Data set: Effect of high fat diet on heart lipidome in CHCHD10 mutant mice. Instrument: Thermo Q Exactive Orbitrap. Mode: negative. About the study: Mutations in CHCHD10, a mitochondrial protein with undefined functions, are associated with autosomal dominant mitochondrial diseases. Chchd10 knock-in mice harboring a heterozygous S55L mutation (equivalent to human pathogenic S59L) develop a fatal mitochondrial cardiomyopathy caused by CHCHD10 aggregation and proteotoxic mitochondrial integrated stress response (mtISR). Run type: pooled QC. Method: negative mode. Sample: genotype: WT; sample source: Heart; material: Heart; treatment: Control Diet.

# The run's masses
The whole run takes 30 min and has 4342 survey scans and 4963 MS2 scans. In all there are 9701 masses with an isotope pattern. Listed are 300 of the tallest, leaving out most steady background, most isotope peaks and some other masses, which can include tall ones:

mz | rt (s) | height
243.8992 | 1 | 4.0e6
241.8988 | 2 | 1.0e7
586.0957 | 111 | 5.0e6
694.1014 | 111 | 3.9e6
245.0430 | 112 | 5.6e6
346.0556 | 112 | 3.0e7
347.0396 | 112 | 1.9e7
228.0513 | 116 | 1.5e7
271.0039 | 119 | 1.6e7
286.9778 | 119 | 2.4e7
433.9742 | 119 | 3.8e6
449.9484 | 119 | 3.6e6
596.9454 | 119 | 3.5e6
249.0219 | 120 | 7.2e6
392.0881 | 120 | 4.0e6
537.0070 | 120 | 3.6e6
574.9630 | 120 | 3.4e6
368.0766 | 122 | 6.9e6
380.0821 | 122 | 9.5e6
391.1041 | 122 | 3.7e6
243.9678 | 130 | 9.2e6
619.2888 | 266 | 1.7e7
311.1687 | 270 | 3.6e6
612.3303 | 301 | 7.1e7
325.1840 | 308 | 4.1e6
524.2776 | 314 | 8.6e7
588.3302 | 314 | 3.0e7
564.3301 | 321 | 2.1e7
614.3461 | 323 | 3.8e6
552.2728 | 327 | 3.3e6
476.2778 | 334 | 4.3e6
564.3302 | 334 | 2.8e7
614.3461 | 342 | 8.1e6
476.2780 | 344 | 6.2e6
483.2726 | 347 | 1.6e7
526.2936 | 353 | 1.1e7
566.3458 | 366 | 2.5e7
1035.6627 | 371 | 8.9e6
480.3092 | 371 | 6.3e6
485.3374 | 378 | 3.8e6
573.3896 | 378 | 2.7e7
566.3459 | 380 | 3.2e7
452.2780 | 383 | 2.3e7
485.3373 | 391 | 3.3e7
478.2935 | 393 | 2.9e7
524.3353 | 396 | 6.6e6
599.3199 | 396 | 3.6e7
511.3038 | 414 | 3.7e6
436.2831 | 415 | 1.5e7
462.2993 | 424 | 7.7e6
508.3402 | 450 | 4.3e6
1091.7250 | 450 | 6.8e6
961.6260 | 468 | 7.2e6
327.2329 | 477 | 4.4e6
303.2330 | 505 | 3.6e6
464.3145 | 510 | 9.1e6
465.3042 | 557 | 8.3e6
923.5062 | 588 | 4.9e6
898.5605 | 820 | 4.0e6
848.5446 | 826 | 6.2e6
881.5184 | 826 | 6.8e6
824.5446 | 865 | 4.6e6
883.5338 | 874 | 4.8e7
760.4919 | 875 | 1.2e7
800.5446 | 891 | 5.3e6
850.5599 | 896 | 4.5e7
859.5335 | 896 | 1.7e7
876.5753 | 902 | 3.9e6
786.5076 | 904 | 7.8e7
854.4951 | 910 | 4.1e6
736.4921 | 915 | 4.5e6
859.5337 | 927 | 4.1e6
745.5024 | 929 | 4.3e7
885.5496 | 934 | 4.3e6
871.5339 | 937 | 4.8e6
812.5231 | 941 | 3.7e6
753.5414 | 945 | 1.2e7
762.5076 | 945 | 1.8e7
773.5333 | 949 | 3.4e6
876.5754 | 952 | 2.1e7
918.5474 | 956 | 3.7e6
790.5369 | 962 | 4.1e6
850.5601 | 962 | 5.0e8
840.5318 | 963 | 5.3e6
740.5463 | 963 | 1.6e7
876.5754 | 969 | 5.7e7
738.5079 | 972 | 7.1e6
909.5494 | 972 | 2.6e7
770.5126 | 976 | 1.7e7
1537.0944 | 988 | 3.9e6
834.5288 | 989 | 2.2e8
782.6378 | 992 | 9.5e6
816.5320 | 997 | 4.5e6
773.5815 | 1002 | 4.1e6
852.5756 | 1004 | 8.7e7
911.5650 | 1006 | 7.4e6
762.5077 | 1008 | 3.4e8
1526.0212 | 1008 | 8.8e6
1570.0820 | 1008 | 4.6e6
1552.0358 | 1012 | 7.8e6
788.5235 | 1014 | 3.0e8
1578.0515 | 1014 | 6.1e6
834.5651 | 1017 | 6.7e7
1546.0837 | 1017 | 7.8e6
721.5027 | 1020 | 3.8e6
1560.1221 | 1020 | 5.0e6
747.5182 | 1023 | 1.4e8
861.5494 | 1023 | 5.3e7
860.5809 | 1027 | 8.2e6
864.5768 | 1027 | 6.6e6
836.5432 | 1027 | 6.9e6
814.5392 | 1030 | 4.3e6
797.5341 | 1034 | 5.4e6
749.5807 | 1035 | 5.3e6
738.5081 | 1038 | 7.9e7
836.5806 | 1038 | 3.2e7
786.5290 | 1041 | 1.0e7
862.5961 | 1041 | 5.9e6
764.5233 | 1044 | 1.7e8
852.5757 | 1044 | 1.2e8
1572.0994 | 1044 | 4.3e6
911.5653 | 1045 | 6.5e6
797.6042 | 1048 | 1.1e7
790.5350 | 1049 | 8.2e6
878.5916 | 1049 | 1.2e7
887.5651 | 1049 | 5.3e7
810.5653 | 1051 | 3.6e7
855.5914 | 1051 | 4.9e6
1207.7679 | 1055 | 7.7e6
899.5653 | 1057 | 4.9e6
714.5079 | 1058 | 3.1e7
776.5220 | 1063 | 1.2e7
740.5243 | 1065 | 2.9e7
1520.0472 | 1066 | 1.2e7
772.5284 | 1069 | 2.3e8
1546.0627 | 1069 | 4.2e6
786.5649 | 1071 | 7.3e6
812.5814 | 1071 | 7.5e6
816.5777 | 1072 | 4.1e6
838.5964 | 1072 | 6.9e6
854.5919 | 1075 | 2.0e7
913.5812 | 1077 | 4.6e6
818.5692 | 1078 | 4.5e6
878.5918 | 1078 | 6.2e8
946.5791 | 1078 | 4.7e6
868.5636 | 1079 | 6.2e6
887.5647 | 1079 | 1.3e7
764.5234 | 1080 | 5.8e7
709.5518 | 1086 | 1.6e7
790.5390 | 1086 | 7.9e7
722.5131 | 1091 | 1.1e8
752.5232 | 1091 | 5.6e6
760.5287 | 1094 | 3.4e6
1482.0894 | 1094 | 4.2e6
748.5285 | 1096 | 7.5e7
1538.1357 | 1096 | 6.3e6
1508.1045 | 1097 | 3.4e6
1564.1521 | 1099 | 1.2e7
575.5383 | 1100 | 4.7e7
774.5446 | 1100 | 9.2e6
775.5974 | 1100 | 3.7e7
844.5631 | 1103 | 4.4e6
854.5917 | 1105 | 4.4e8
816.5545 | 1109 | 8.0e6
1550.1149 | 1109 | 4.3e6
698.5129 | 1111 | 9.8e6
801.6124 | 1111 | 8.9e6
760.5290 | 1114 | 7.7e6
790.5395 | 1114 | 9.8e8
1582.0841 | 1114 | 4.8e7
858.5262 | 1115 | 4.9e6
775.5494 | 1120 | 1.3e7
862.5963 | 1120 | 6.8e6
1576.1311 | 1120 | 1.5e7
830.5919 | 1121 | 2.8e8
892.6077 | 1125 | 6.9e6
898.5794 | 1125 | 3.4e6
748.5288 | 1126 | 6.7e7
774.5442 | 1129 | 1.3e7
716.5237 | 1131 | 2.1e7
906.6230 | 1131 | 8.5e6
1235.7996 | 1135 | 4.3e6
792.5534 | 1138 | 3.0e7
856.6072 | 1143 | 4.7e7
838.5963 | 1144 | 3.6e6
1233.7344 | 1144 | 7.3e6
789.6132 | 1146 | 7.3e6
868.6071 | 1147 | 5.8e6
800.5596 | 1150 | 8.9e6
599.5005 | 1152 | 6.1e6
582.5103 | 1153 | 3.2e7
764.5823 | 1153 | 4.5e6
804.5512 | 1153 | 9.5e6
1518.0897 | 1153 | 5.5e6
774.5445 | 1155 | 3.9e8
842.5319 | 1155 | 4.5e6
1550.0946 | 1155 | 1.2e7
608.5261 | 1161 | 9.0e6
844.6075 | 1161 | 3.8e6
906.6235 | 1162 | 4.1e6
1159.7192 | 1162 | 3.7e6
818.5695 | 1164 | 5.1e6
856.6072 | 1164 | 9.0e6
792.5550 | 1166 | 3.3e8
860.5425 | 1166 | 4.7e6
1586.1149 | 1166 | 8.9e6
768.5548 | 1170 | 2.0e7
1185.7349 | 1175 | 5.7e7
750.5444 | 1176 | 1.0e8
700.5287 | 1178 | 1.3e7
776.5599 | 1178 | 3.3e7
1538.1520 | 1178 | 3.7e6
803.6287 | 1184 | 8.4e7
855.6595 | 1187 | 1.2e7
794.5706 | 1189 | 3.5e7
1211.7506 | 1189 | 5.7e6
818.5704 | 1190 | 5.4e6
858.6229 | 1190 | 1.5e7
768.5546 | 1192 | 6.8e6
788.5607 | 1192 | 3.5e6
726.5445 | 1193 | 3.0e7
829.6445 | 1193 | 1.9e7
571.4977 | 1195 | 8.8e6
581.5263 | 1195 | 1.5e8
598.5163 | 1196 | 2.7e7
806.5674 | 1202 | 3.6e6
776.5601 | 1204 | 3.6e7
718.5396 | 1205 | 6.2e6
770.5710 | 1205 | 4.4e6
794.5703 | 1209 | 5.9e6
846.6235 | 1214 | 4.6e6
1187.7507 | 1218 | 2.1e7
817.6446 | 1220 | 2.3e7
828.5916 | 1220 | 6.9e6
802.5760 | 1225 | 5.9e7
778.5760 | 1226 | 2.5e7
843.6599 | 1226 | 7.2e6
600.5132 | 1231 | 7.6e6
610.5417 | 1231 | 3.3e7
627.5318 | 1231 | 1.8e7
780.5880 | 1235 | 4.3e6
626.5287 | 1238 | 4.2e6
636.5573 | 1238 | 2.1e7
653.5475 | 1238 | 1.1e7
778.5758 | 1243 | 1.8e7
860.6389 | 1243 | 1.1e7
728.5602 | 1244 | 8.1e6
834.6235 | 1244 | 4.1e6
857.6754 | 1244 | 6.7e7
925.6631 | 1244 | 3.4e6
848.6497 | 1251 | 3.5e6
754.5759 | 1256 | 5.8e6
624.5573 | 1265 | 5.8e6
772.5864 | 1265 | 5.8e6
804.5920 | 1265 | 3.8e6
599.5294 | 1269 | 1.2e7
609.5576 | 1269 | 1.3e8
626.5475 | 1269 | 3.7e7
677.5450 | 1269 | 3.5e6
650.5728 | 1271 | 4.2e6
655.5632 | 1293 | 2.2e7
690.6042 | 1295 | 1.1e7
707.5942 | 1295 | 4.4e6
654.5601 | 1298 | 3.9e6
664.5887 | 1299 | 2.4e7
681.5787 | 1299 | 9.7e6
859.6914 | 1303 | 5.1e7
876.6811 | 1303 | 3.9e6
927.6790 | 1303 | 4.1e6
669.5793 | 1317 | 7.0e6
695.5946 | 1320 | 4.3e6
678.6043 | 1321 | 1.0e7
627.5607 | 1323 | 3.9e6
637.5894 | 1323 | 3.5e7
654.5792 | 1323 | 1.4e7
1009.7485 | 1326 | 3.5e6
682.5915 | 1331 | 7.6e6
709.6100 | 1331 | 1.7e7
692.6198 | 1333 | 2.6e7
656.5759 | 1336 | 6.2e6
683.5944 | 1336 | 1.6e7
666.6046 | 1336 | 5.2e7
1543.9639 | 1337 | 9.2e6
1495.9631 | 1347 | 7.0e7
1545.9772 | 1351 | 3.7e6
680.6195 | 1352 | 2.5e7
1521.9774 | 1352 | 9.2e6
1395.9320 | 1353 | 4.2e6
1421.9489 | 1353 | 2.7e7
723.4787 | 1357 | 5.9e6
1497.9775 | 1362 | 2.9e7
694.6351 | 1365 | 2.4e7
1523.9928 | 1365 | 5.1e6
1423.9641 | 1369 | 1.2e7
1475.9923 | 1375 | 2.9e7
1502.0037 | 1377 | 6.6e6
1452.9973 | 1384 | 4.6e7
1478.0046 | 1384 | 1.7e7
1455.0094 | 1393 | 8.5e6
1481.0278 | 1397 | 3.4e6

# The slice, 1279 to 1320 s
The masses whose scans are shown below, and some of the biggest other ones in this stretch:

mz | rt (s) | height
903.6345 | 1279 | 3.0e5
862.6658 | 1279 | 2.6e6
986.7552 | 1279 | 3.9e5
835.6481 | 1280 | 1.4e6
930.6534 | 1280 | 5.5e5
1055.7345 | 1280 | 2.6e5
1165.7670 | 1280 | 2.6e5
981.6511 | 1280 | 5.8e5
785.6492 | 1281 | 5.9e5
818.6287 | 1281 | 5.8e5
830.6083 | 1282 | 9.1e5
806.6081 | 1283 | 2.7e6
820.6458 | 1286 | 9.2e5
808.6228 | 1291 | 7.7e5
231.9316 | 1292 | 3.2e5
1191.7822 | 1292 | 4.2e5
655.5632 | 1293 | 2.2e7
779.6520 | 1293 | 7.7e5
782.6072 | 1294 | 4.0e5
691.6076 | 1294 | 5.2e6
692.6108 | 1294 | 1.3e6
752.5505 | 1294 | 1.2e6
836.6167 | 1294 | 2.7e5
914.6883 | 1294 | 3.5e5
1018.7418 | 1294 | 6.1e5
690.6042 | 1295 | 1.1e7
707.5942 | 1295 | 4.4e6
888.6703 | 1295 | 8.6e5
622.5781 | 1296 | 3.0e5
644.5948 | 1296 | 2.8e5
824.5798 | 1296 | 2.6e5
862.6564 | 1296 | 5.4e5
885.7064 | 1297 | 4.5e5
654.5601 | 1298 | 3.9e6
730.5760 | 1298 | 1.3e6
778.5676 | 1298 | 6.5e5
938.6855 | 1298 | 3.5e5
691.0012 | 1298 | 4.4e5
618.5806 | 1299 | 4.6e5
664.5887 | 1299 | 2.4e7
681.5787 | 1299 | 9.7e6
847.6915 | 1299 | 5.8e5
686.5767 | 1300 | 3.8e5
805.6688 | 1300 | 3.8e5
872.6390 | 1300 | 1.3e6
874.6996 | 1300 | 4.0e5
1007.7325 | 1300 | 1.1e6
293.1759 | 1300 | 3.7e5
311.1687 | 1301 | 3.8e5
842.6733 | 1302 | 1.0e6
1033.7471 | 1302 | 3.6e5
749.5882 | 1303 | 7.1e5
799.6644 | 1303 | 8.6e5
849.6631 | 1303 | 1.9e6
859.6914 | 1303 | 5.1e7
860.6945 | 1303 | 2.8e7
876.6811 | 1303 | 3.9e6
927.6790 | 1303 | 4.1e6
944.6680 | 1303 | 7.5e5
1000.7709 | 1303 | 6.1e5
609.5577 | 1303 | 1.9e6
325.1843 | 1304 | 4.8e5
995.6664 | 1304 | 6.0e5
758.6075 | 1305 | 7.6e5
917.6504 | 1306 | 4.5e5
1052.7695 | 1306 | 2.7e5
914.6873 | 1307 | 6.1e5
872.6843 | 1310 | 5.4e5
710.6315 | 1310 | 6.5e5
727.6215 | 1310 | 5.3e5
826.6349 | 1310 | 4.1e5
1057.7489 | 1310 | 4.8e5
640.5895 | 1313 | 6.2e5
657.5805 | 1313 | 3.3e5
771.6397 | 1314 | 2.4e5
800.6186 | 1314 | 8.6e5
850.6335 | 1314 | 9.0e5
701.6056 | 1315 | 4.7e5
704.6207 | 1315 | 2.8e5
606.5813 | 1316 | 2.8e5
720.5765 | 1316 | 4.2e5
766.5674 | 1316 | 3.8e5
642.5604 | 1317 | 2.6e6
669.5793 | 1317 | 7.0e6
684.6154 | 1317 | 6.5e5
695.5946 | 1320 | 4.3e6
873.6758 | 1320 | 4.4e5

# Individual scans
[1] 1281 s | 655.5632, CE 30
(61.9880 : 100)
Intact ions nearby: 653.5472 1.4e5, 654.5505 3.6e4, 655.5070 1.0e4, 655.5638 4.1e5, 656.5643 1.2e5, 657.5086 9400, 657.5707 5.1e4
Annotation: Composition C38H75N2O6-; not identified further. Another ion of the same compound would help confirm this. Estimated probability 0.93.

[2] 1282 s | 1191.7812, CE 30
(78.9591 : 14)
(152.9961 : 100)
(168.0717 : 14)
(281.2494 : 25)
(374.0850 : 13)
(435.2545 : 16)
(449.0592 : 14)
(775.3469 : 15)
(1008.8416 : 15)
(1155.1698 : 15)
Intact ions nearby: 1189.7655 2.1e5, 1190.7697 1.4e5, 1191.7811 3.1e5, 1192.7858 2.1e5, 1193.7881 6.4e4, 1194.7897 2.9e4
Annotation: Best ion formula, uncertain: C63H117O16P2-. This scan alone may not settle the call. Estimated probability 0.71.
Candidates for C63H118O16P2 [M-H]-, with the chance of each: CCCCCCCCC=CCCCCCCCC(=O)OCC(O)COP(=O)(O)OCC(O)COP(=O)(O)OCC(COC(=O)CCCCCCCC=CCCCCCCCC)OC(=O)CCCCCCCC=CCCCCCCCC (0.10) | not listed (0.90)
Peak assignments: 78.9591 O3P- | 152.9961 C3H6O5P- | 281.2494 C18H33O2- | 435.2545 C28H35O4-

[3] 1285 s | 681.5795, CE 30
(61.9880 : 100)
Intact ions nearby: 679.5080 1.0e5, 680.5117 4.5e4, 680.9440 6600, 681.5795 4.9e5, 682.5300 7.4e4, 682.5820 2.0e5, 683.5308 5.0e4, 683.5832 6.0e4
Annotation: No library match. Tentative formulas, best first: C40H77N2O6- 0.35.

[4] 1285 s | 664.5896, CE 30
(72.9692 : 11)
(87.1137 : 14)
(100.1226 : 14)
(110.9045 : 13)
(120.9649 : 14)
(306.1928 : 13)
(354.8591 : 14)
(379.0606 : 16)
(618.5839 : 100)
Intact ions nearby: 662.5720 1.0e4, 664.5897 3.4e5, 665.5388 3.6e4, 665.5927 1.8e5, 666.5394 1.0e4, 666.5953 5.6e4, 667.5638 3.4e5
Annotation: Reads as inorganic or metal-containing ion. Estimated probability 0.65.

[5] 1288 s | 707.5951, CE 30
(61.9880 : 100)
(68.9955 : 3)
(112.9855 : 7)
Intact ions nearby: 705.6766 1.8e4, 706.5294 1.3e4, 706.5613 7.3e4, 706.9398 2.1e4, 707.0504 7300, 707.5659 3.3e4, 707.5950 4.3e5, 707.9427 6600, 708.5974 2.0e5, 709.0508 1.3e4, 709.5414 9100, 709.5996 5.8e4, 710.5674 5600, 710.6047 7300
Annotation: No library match. Tentative formulas, best first: C42H79N2O6- 0.33.

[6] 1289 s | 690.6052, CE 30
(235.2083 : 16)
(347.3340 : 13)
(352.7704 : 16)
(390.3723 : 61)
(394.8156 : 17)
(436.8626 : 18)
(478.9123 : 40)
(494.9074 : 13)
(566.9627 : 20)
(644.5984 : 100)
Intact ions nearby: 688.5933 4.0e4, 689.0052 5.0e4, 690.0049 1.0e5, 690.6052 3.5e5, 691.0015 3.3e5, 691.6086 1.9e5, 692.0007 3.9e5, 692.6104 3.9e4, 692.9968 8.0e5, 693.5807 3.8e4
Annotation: Composition C43H80NO5-; not identified further. The spectrum may be mixed.

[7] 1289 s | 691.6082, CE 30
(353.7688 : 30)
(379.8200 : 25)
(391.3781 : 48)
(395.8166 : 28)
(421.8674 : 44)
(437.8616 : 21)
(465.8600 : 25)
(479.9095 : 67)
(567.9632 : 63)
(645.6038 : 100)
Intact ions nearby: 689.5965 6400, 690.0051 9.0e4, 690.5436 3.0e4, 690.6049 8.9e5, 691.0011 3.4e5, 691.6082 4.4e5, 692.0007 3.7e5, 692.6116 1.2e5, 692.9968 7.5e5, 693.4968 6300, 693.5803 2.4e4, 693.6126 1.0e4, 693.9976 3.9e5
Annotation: Composition C43H80NO5-; not identified further. What was isolated is the M+1 isotope of that ion. The spectrum may be mixed.

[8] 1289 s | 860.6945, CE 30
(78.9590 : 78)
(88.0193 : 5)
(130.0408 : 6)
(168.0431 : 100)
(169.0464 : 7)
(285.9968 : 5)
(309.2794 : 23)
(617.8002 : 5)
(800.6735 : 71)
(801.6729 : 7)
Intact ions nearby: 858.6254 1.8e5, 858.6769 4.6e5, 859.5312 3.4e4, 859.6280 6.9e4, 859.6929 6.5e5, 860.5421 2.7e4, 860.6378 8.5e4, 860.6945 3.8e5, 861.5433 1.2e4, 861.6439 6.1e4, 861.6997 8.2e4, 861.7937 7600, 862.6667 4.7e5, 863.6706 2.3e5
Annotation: Likely the lipid SM 42:1;O2 (C47H95N2O6P, [M+HCOO]-). What was isolated is the M+1 isotope of that ion. Estimated probability 0.81.

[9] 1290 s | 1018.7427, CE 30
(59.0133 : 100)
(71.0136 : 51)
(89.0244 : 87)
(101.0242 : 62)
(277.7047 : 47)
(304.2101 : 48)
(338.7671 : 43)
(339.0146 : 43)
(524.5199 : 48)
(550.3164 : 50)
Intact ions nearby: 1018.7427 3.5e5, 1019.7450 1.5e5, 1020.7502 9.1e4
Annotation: Best ion formula, uncertain: C55H104NO15-. This scan alone may not settle the call.

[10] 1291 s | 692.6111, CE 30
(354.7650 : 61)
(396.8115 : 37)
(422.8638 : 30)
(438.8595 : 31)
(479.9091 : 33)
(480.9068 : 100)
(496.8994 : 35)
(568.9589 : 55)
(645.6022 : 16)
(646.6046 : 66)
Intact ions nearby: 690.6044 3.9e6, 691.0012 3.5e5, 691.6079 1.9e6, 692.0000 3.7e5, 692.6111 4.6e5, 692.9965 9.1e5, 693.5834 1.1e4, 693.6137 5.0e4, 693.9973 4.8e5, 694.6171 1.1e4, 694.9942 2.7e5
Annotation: Reads as inorganic or metal-containing ion. Estimated probability 0.80. The spectrum may be mixed.

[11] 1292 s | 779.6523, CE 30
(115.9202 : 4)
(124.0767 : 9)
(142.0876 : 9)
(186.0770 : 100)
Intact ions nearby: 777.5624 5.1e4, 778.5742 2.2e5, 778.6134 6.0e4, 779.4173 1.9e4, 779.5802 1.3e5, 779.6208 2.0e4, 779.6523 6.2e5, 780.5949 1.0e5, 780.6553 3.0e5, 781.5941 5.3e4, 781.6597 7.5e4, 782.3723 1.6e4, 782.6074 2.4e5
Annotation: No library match. No formula scored well.

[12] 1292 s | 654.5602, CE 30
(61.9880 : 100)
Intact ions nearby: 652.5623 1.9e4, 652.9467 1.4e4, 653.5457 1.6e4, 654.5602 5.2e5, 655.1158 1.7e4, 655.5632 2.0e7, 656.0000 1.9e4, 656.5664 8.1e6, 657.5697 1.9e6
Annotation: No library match. No formula scored well.

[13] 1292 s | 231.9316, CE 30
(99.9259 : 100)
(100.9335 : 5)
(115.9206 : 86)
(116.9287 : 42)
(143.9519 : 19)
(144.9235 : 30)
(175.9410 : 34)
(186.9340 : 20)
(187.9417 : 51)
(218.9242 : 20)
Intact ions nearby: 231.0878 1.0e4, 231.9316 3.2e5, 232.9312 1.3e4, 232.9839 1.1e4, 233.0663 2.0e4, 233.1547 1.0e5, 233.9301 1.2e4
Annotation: Reads as inorganic or metal-containing ion. Estimated probability 0.80.

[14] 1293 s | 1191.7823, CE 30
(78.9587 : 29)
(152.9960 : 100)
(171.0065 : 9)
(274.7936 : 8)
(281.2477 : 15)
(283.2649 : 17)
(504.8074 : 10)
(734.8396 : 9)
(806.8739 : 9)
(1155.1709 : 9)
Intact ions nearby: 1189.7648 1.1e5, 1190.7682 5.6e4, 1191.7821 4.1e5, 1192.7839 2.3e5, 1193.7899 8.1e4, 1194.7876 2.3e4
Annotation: Best ion formula, uncertain: C63H117O16P2-. This scan alone may not settle the call. Estimated probability 0.71.
Candidates for C63H118O16P2 [M-H]-, with the chance of each: CCCCCCCCC=CCCCCCCCC(=O)OCC(O)COP(=O)(O)OCC(O)COP(=O)(O)OCC(COC(=O)CCCCCCCC=CCCCCCCCC)OC(=O)CCCCCCCC=CCCCCCCCC (0.10) | not listed (0.90)
Peak assignments: 78.9587 O3P- | 152.9960 C3H6O5P- | 171.0065 C3H8O6P- | 281.2477 C18H33O2- | 283.2649 C18H35O2-

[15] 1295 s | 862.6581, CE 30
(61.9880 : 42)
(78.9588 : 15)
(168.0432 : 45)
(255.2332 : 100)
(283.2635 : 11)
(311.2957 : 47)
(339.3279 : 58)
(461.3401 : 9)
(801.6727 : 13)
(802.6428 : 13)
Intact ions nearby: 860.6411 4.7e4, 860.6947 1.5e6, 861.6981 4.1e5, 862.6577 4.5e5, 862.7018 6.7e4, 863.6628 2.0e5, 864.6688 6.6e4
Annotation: Best ion formula, uncertain: C47H93NO10P-. Estimated probability 0.76.
Peak assignments: 78.9588 O3P- | 168.0432 C4H11NO4P- | 255.2332 C16H31O2- | 283.2635 C18H35O2- | 311.2957 C20H39O2- | 461.3401 C25H50O5P-

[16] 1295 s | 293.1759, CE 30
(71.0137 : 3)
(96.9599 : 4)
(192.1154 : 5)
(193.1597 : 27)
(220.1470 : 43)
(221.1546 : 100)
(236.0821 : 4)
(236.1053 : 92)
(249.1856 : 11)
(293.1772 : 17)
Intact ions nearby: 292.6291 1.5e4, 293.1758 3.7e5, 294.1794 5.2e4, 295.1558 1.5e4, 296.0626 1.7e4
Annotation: [M-H]- of C17H26O4; probably CC(C)(C)C1=CC(O)(CCC(=O)O)C=C(C(C)(C)C)C1=O or a near isomer. Estimated probability 0.82.
Candidates for C17H26O4 [M-H]-, with the chance of each: CC(C)(C)C1=CC(O)(CCC(=O)O)C=C(C(C)(C)C)C1=O (0.46) | not listed (0.54)
Peak assignments: 193.1597 C13H21O- (loss of C4H4O3) | 220.1470 C14H20O2-• | 221.1546 C14H21O2- (loss of C3H4O2) | 236.1053 C13H16O4-• | 249.1856 C16H25O2- (loss of CO2) | 293.1772 precursor

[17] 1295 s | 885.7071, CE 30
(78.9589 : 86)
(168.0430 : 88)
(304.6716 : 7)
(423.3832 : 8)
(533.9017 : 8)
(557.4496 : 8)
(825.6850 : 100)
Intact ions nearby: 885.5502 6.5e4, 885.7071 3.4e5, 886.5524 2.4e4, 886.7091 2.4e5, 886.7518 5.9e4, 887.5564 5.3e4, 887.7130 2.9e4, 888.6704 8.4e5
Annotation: sphingomyelin; SM 44:2;O2; C49H97N2O6P; [M+HCOO]-.
Peak assignments: 78.9589 O3P- | 168.0430 C4H11NO4P- | 423.3832 C27H51O3- | 825.6850 C48H94N2O6P- (loss of C2H4O2)

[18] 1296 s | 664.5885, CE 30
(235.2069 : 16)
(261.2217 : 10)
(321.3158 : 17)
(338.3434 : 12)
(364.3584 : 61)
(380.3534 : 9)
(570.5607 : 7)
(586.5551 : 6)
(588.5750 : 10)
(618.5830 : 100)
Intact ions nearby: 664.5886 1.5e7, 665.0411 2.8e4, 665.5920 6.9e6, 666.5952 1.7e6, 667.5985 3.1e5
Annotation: Composition C41H78NO5-; not identified further. Estimated probability 1.00.
Peak assignments: 235.2069 C16H27O- | 261.2217 C18H29O- | 321.3158 C22H41O- | 338.3434 C22H44NO- | 364.3584 C24H46NO- | 380.3534 C24H46NO2- | 570.5607 C39H72NO- (loss of C2H6O4) | 586.5551 C39H72NO2- (loss of C2H6O3) | 618.5830 C40H76NO3- (loss of CH2O2)

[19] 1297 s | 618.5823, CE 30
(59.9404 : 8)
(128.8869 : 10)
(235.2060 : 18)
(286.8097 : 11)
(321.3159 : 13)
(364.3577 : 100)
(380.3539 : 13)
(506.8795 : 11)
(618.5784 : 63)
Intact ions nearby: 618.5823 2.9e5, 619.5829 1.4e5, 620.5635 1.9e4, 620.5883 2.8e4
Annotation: Elutes with scan 18, whose fragments include this mass, so it may be a piece broken off in the ion source. Going by this scan only: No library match. Tentative formulas, best first: C40H76NO3- 0.85. The first would be C40H77NO3 as [M-H]-. Under C40H76NO3-: peaks explained: 380.3539 C24H46NO2-, 364.3577 C24H46NO-, 321.3159 C22H41O-, 235.2060 C16H27O-.

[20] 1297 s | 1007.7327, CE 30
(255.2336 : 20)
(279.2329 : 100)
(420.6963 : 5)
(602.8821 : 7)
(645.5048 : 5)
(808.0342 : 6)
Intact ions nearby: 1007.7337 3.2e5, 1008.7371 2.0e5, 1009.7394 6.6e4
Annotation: C58H104O11P-; most likely C58H105O11P as [M-H]-. No structure assigned. Estimated probability 0.72.
Candidates for C58H105O11P [M-H]-, with the chance of each: CCCCCC=CCC=CCCCCCCCC(=O)OCC(COP(=O)(O)OCC(CO)OC(=O)CCCCCCCCCCCCCCC)OC(=O)CCCCCCCC=CCC=CCCCCC (0.17) | CCCCCC=CCC=CCCCCCCCC(=O)OC(CO)COP(=O)(O)OCC(COC(=O)CCCCCCCCCCCCCCC)OC(=O)CCCCCCCC=CCC=CCCCCC (0.09) | CCCCC=CCCCCCCCC(=O)OCC(COP(=O)(O)OCC(CO)OC(=O)CCCCCCCC=CCC=CCCCCC)OC(=O)CCCCCCCCCC=CCCCCCCCC (0.05) | CCCC=CCC=CCCCCCCCC(=O)OC(CO)COP(=O)(O)OCC(COC(=O)CCCCCCCC=CCC=CCCCCC)OC(=O)CCCCCCCCCCCCCCCCC (0.03) | not listed (0.66)
Peak assignments: 255.2336 C16H31O2- | 279.2329 C18H31O2-

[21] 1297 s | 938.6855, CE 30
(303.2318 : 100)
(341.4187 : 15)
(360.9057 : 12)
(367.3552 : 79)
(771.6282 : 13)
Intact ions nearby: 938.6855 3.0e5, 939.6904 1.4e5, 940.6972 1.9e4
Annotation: Best ion formula, uncertain: C53H97NO10P-.

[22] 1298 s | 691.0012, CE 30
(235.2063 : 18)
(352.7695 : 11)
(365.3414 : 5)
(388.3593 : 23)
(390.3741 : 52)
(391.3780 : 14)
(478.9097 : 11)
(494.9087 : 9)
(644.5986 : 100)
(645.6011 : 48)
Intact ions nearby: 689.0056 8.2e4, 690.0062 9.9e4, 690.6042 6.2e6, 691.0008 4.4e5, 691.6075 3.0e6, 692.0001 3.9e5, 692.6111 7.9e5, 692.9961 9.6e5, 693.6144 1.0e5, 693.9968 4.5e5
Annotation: Reads as inorganic or metal-containing ion. This scan alone may not settle the call. Estimated probability 0.78. The spectrum may be mixed.

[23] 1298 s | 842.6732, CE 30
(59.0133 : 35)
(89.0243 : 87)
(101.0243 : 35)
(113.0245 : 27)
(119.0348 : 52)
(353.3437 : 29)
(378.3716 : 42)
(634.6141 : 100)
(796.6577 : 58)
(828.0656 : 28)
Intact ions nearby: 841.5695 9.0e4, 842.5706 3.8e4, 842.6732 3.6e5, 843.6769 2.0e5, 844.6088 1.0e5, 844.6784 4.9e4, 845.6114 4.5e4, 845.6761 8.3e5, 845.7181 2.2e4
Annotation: C48H92NO10-; most likely C47H91NO8 as [M+HCOO]-. No structure assigned. Estimated probability 0.93.
Peak assignments: 59.0133 C2H3O2- | 89.0243 C3H5O3- | 101.0243 C4H5O3- | 113.0245 C5H5O3- | 119.0348 C4H7O4- | 634.6141 C41H80NO3-

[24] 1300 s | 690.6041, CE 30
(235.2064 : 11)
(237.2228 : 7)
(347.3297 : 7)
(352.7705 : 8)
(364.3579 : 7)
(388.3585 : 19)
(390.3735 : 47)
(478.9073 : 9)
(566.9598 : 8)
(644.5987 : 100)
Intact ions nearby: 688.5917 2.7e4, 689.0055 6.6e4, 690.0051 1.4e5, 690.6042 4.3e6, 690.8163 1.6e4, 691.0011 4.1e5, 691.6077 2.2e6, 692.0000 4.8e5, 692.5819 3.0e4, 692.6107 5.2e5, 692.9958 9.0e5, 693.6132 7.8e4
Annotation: Composition C43H80NO5-; not identified further. Estimated probability 1.00.
Peak assignments: 235.2064 C16H27O- | 237.2228 C16H29O- | 364.3579 C24H46NO- | 388.3585 C26H46NO- | 390.3735 C26H48NO- | 644.5987 C42H78NO3- (loss of CH2O2)

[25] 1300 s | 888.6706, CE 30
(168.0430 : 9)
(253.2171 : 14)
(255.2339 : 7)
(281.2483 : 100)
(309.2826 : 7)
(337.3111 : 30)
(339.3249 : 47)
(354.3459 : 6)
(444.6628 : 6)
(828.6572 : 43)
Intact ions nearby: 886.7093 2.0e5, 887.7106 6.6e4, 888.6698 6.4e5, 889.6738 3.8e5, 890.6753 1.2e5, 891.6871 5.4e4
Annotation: Composition C49H95NO10P-; not identified further. Estimated probability 0.99.
Peak assignments: 168.0430 C4H11NO4P- | 253.2171 C16H29O2- | 281.2483 C18H33O2- | 337.3111 C22H41O2-

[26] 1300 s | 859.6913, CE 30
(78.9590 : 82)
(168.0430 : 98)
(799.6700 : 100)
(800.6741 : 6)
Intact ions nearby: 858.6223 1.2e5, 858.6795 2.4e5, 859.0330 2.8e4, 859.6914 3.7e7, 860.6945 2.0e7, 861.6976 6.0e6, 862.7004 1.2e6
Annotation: Level 3: SM 42:1;O2 | C47H95N2O6P | [M+HCOO]-. Only the total of carbons and double bonds is known.
Peak assignments: 78.9590 O3P- | 168.0430 C4H11NO4P- | 799.6700 C46H92N2O6P- (loss of C2H4O2)

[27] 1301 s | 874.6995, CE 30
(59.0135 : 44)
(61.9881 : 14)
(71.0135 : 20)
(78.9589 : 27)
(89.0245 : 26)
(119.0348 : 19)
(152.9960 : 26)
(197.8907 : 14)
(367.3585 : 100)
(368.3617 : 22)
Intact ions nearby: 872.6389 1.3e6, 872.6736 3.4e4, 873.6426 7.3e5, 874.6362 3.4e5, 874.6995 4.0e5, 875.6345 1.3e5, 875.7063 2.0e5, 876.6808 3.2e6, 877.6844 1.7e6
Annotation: Best ion formula, uncertain: C49H96NO11-. Estimated probability 0.72.
Peak assignments: 59.0135 C2H3O2- | 71.0135 C3H3O2- | 89.0245 C3H5O3- | 119.0348 C4H7O4- | 367.3585 C24H47O2-

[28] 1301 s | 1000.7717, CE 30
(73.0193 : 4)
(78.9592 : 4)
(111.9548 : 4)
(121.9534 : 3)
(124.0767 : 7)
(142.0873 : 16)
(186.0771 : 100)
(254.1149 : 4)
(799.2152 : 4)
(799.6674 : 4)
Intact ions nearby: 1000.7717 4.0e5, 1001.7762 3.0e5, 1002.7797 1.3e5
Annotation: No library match. No formula scored well.

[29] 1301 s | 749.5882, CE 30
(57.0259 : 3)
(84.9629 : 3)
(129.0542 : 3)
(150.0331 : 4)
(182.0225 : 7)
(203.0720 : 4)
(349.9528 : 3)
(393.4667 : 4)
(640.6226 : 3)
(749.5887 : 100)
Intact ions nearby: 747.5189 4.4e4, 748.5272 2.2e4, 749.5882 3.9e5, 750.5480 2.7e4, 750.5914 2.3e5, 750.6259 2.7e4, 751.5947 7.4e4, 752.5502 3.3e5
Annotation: Best ion formula, uncertain: C52H77O3-.

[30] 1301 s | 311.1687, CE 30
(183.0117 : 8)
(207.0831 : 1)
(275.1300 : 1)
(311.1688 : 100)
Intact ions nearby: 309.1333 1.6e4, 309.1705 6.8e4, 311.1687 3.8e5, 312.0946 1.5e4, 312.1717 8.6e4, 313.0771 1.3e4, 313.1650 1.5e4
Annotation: C17H27O3S-; most likely C17H28O3S as [M-H]-. No structure assigned. Estimated probability 0.89.
Candidates for C17H28O3S [M-H]-, with the chance of each: C11-LAS, CCCCCCC(CCCC)c1ccc(S(=O)(=O)O)cc1 (0.25) | 4-undecan-3-ylbenzenesulfonic acid, CCCCCCCCC(CC)c1ccc(S(=O)(=O)O)cc1 (0.13) | 4-undecylbenzenesulfonic acid, CCCCCCCCCCCc1ccc(S(=O)(=O)O)cc1 (0.06) | not listed (0.56)
Peak assignments: 183.0117 C8H7O3S- (loss of C9H20) | 311.1688 precursor

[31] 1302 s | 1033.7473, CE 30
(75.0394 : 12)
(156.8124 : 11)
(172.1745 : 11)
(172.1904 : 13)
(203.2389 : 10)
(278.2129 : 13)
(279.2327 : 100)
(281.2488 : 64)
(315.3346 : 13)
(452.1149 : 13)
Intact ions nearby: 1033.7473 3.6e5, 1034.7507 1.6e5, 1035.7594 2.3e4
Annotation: Best ion formula, uncertain: C60H106O11P-. Estimated probability 0.60.
Candidates for C60H107O11P [M-H]-, with the chance of each: CCCCCC=CCC=CCCCCCCCC(=O)OC(CO)COP(=O)(O)OCC(COC(=O)CCCCCCCC=CCCCCCCCC)OC(=O)CCCCCCCC=CCC=CCCCCC (0.17) | CCCCCC=CCC=CCCCCCCCC(=O)OCC(COP(=O)(O)OCC(CO)OC(=O)CCCCCCCC=CCCCCCCCC)OC(=O)CCCCCCCC=CCC=CCCCCC (0.06) | CCC=CCC=CCC=CCCCCCC(=O)OCC(COP(=O)(O)OCC(CO)OC(=O)CCCCCCCC=CCC=CCCCCC)OC(=O)CCCCCCCCCCCCCCCCCCC (0.04) | CCCCC=CCCCCCCCC(=O)OC(CO)COP(=O)(O)OCC(COC(=O)CCCCCCCC=CCC=CCCCCC)OC(=O)CCCCCCCCCCCC=CCC=CCCCCC (0.03) | not listed (0.70)
Peak assignments: 279.2327 C18H31O2- | 281.2488 C18H33O2-

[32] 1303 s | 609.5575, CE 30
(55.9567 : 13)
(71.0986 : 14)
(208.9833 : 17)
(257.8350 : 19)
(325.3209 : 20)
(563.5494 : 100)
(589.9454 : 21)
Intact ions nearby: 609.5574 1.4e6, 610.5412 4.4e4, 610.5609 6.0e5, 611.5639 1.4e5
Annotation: Composition C37H73N2O4-; not identified further.

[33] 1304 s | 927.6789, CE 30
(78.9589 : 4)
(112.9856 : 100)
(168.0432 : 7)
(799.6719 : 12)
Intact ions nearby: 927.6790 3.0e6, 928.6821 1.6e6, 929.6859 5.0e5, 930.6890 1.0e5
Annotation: Appears at about the same time as scan 26, and the two masses fit one molecule, C47H95N2O6P, as [M+HCOO]- there and [M+HCOO+HCOONa]- here. That would make the ion C49H97N2NaO10P-.
Peak assignments: 78.9589 O3P- | 112.9856 C2H2NaO4- | 799.6719 C46H92N2O6P- (loss of C3H5NaO4)

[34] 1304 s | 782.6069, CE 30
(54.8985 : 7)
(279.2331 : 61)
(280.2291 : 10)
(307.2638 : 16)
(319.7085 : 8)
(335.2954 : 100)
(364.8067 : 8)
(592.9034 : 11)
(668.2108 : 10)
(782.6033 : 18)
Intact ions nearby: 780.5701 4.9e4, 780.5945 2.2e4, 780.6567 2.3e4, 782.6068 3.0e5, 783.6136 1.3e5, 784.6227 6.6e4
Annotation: C45H85NO7P-; most likely C45H86NO7P as [M-H]-. No structure assigned. Estimated probability 0.94.
Peak assignments: 279.2331 C18H31O2- | 280.2291 C17H30NO2- | 307.2638 C20H35O2- | 335.2954 C22H39O2- | 782.6033 precursor

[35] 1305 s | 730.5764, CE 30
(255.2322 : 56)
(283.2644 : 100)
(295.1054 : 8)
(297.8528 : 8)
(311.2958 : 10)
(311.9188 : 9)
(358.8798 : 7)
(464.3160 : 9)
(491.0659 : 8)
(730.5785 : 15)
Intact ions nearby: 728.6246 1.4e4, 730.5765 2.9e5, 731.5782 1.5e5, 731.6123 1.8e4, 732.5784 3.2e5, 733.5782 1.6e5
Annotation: C41H81NO7P-; most likely C41H82NO7P as [M-H]-. No structure assigned. Estimated probability 0.91.
Peak assignments: 255.2322 C16H31O2- | 283.2644 C18H35O2- | 311.2958 C20H39O2- | 730.5785 precursor

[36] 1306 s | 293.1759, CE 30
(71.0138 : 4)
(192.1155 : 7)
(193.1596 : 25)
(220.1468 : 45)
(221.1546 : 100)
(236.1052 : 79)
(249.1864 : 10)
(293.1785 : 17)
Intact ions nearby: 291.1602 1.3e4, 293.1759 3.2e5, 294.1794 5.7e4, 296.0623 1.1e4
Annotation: [M-H]- of C17H26O4; probably CC(C)(C)C1=CC(O)(CCC(=O)O)C=C(C(C)(C)C)C1=O or a near isomer. Estimated probability 0.82.
Candidates for C17H26O4 [M-H]-, with the chance of each: CC(C)(C)C1=CC(O)(CCC(=O)O)C=C(C(C)(C)C)C1=O (0.46) | not listed (0.54)
Peak assignments: 71.0138 C3H3O2- | 193.1596 C13H21O- (loss of C4H4O3) | 220.1468 C14H20O2-• | 221.1546 C14H21O2- (loss of C3H4O2) | 236.1052 C13H16O4-• | 249.1864 C16H25O2- (loss of CO2) | 293.1785 precursor

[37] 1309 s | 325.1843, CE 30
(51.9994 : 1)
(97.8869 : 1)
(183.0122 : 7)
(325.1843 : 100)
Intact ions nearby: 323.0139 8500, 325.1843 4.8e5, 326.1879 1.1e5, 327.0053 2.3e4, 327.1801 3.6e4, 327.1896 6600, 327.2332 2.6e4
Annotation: Tentatively Dodecylbenzenesulfonic acid, CCCCCCCCCCCCc1ccc(S(=O)(=O)O)cc1 or a related isomer (C18H30O3S, [M-H]-). Estimated probability 0.52.
Candidates for C18H30O3S [M-H]-, with the chance of each: Dodecylbenzenesulfonic acid, CCCCCCCCCCCCc1ccc(S(=O)(=O)O)cc1 (0.41) | 4-dodecan-3-ylbenzenesulfonic acid, CCCCCCCCCC(CC)c1ccc(S(=O)(=O)O)cc1 (0.09) | 2-dodecylbenzenesulfonic acid, CCCCCCCCCCCCc1ccccc1S(=O)(=O)O (0.04) | not listed (0.46)
Peak assignments: 183.0122 C8H7O3S- (loss of C10H22) | 325.1843 precursor

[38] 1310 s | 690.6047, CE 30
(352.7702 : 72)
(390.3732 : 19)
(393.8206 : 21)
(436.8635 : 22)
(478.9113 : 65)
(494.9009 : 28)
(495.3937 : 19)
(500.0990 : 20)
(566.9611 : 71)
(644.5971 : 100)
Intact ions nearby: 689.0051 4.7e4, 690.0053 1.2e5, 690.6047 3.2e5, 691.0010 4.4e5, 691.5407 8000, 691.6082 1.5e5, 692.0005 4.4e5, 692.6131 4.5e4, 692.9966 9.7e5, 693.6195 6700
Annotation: Composition C43H80NO5-; not identified further. Much of the strong signal is not assigned to this ion. The spectrum may be mixed.

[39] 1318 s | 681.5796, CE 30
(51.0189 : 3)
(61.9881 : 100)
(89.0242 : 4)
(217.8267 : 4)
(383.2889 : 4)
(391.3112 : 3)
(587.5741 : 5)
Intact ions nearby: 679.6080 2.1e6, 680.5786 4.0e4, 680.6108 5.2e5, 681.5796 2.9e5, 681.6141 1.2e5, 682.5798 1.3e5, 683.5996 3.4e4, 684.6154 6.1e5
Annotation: This mass peaks at the same time as that of scan 18, and the two masses fit one molecule, C40H77NO3, as [M+HCOO]- there and [M+NO3]- here. Without that clue: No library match. Tentative formulas, best first: C40H77N2O6- 0.32.

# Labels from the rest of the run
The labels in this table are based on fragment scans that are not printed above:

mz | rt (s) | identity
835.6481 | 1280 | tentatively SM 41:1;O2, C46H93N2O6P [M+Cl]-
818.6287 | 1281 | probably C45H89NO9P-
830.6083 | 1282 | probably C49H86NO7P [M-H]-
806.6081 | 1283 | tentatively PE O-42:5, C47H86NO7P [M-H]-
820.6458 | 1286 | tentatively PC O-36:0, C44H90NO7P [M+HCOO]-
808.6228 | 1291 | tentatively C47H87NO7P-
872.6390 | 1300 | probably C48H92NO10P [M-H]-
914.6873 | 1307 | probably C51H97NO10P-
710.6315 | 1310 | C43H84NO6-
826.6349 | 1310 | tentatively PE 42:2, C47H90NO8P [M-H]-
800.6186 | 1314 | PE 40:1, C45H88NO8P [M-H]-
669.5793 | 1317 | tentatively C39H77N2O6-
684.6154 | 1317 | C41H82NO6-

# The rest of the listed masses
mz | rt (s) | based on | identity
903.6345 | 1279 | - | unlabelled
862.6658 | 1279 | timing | probably [M+NO3]- of the molecule that gives 835.6481 (tentatively SM 41:1;O2)
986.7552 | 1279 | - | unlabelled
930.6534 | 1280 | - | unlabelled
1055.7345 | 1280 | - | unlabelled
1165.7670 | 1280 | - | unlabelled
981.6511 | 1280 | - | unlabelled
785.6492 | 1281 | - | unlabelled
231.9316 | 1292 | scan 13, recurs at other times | probably an inorganic or metal-containing ion (perhaps background, or a peak's tail)
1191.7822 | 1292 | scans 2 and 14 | tentatively C63H117O16P2-
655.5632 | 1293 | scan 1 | probably C38H75N2O6-
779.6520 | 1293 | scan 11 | unlabelled
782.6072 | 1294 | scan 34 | probably C45H86NO7P [M-H]-
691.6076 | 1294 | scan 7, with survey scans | probably an isotope peak of 690.6042
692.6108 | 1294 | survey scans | probably an isotope peak of 690.6042
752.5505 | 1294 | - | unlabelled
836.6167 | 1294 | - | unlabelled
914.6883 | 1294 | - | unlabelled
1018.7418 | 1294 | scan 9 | tentatively C55H104NO15-
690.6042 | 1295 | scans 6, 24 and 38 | probably C43H80NO5- (the spectrum may be mixed)
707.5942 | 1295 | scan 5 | unlabelled
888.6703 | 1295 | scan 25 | C49H95NO10P-
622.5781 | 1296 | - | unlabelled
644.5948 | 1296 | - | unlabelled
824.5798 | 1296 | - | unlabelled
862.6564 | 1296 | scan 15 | tentatively C47H93NO10P-
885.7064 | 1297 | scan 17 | SM 44:2;O2, C49H97N2O6P [M+HCOO]-
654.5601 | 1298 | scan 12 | unlabelled
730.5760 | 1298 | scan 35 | probably C41H82NO7P [M-H]-
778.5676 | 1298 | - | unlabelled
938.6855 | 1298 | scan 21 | tentatively C53H97NO10P-
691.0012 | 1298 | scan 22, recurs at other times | probably an inorganic or metal-containing ion (perhaps background, or a peak's tail)
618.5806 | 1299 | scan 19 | unlabelled
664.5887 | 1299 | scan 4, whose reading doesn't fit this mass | unlabelled
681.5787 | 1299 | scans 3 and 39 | unlabelled
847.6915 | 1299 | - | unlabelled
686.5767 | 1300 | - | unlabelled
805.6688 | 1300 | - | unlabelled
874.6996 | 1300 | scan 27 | tentatively C49H96NO11-
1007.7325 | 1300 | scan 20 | probably C58H105O11P [M-H]-
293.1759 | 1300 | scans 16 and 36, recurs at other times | likely CC(C)(C)C1=CC(O)(CCC(=O)O)C=C(C(C)(C)C)C1=O or an isomer, C17H26O4 [M-H]-, usually a lab contaminant (perhaps background, or a peak's tail)
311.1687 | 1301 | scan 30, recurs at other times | probably C17H28O3S [M-H]- (perhaps background, or a peak's tail)
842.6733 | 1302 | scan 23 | probably C47H91NO8 [M+HCOO]-
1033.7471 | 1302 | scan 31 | tentatively C60H106O11P-
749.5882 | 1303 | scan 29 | tentatively C52H77O3-
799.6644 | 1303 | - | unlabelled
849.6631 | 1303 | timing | probably [M+Cl]- of the molecule that gives 859.6914 (SM 42:1;O2)
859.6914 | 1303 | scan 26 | SM 42:1;O2, C47H95N2O6P [M+HCOO]-
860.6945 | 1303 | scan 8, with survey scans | probably an isotope peak of 859.6914
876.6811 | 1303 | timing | probably [M+NO3]- of the molecule that gives 859.6914 (SM 42:1;O2)
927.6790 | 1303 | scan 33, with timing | probably [M+HCOO+HCOONa]- of the molecule that gives 859.6914 (SM 42:1;O2)
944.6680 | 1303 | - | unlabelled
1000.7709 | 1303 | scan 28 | unlabelled
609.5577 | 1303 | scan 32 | probably C37H73N2O4-
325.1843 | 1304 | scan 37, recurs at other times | tentatively Dodecylbenzenesulfonic acid or an isomer, C18H30O3S [M-H]-, usually a lab contaminant (perhaps background, or a peak's tail)
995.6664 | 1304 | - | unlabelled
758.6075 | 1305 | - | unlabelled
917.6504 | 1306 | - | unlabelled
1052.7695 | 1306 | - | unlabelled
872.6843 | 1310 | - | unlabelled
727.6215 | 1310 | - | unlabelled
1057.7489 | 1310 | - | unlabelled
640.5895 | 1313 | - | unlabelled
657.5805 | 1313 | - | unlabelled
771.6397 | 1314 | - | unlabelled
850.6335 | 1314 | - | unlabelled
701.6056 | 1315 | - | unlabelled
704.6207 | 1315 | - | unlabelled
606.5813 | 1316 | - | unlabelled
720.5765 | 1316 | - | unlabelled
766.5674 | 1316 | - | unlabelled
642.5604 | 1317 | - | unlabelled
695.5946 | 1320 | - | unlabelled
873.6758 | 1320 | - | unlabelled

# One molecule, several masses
- At 1280 s, 2 masses probably come from one molecule, tentatively SM 41:1;O2 (C46H93N2O6P): 835.6481 [M+Cl]- and 862.6658 [M+NO3]-.
- At 1303 s, 4 masses probably come from one molecule, SM 42:1;O2 (C47H95N2O6P): 859.6914 [M+HCOO]-, 849.6631 [M+Cl]-, 876.6811 [M+NO3]- and 927.6790 [M+HCOO+HCOONa]-.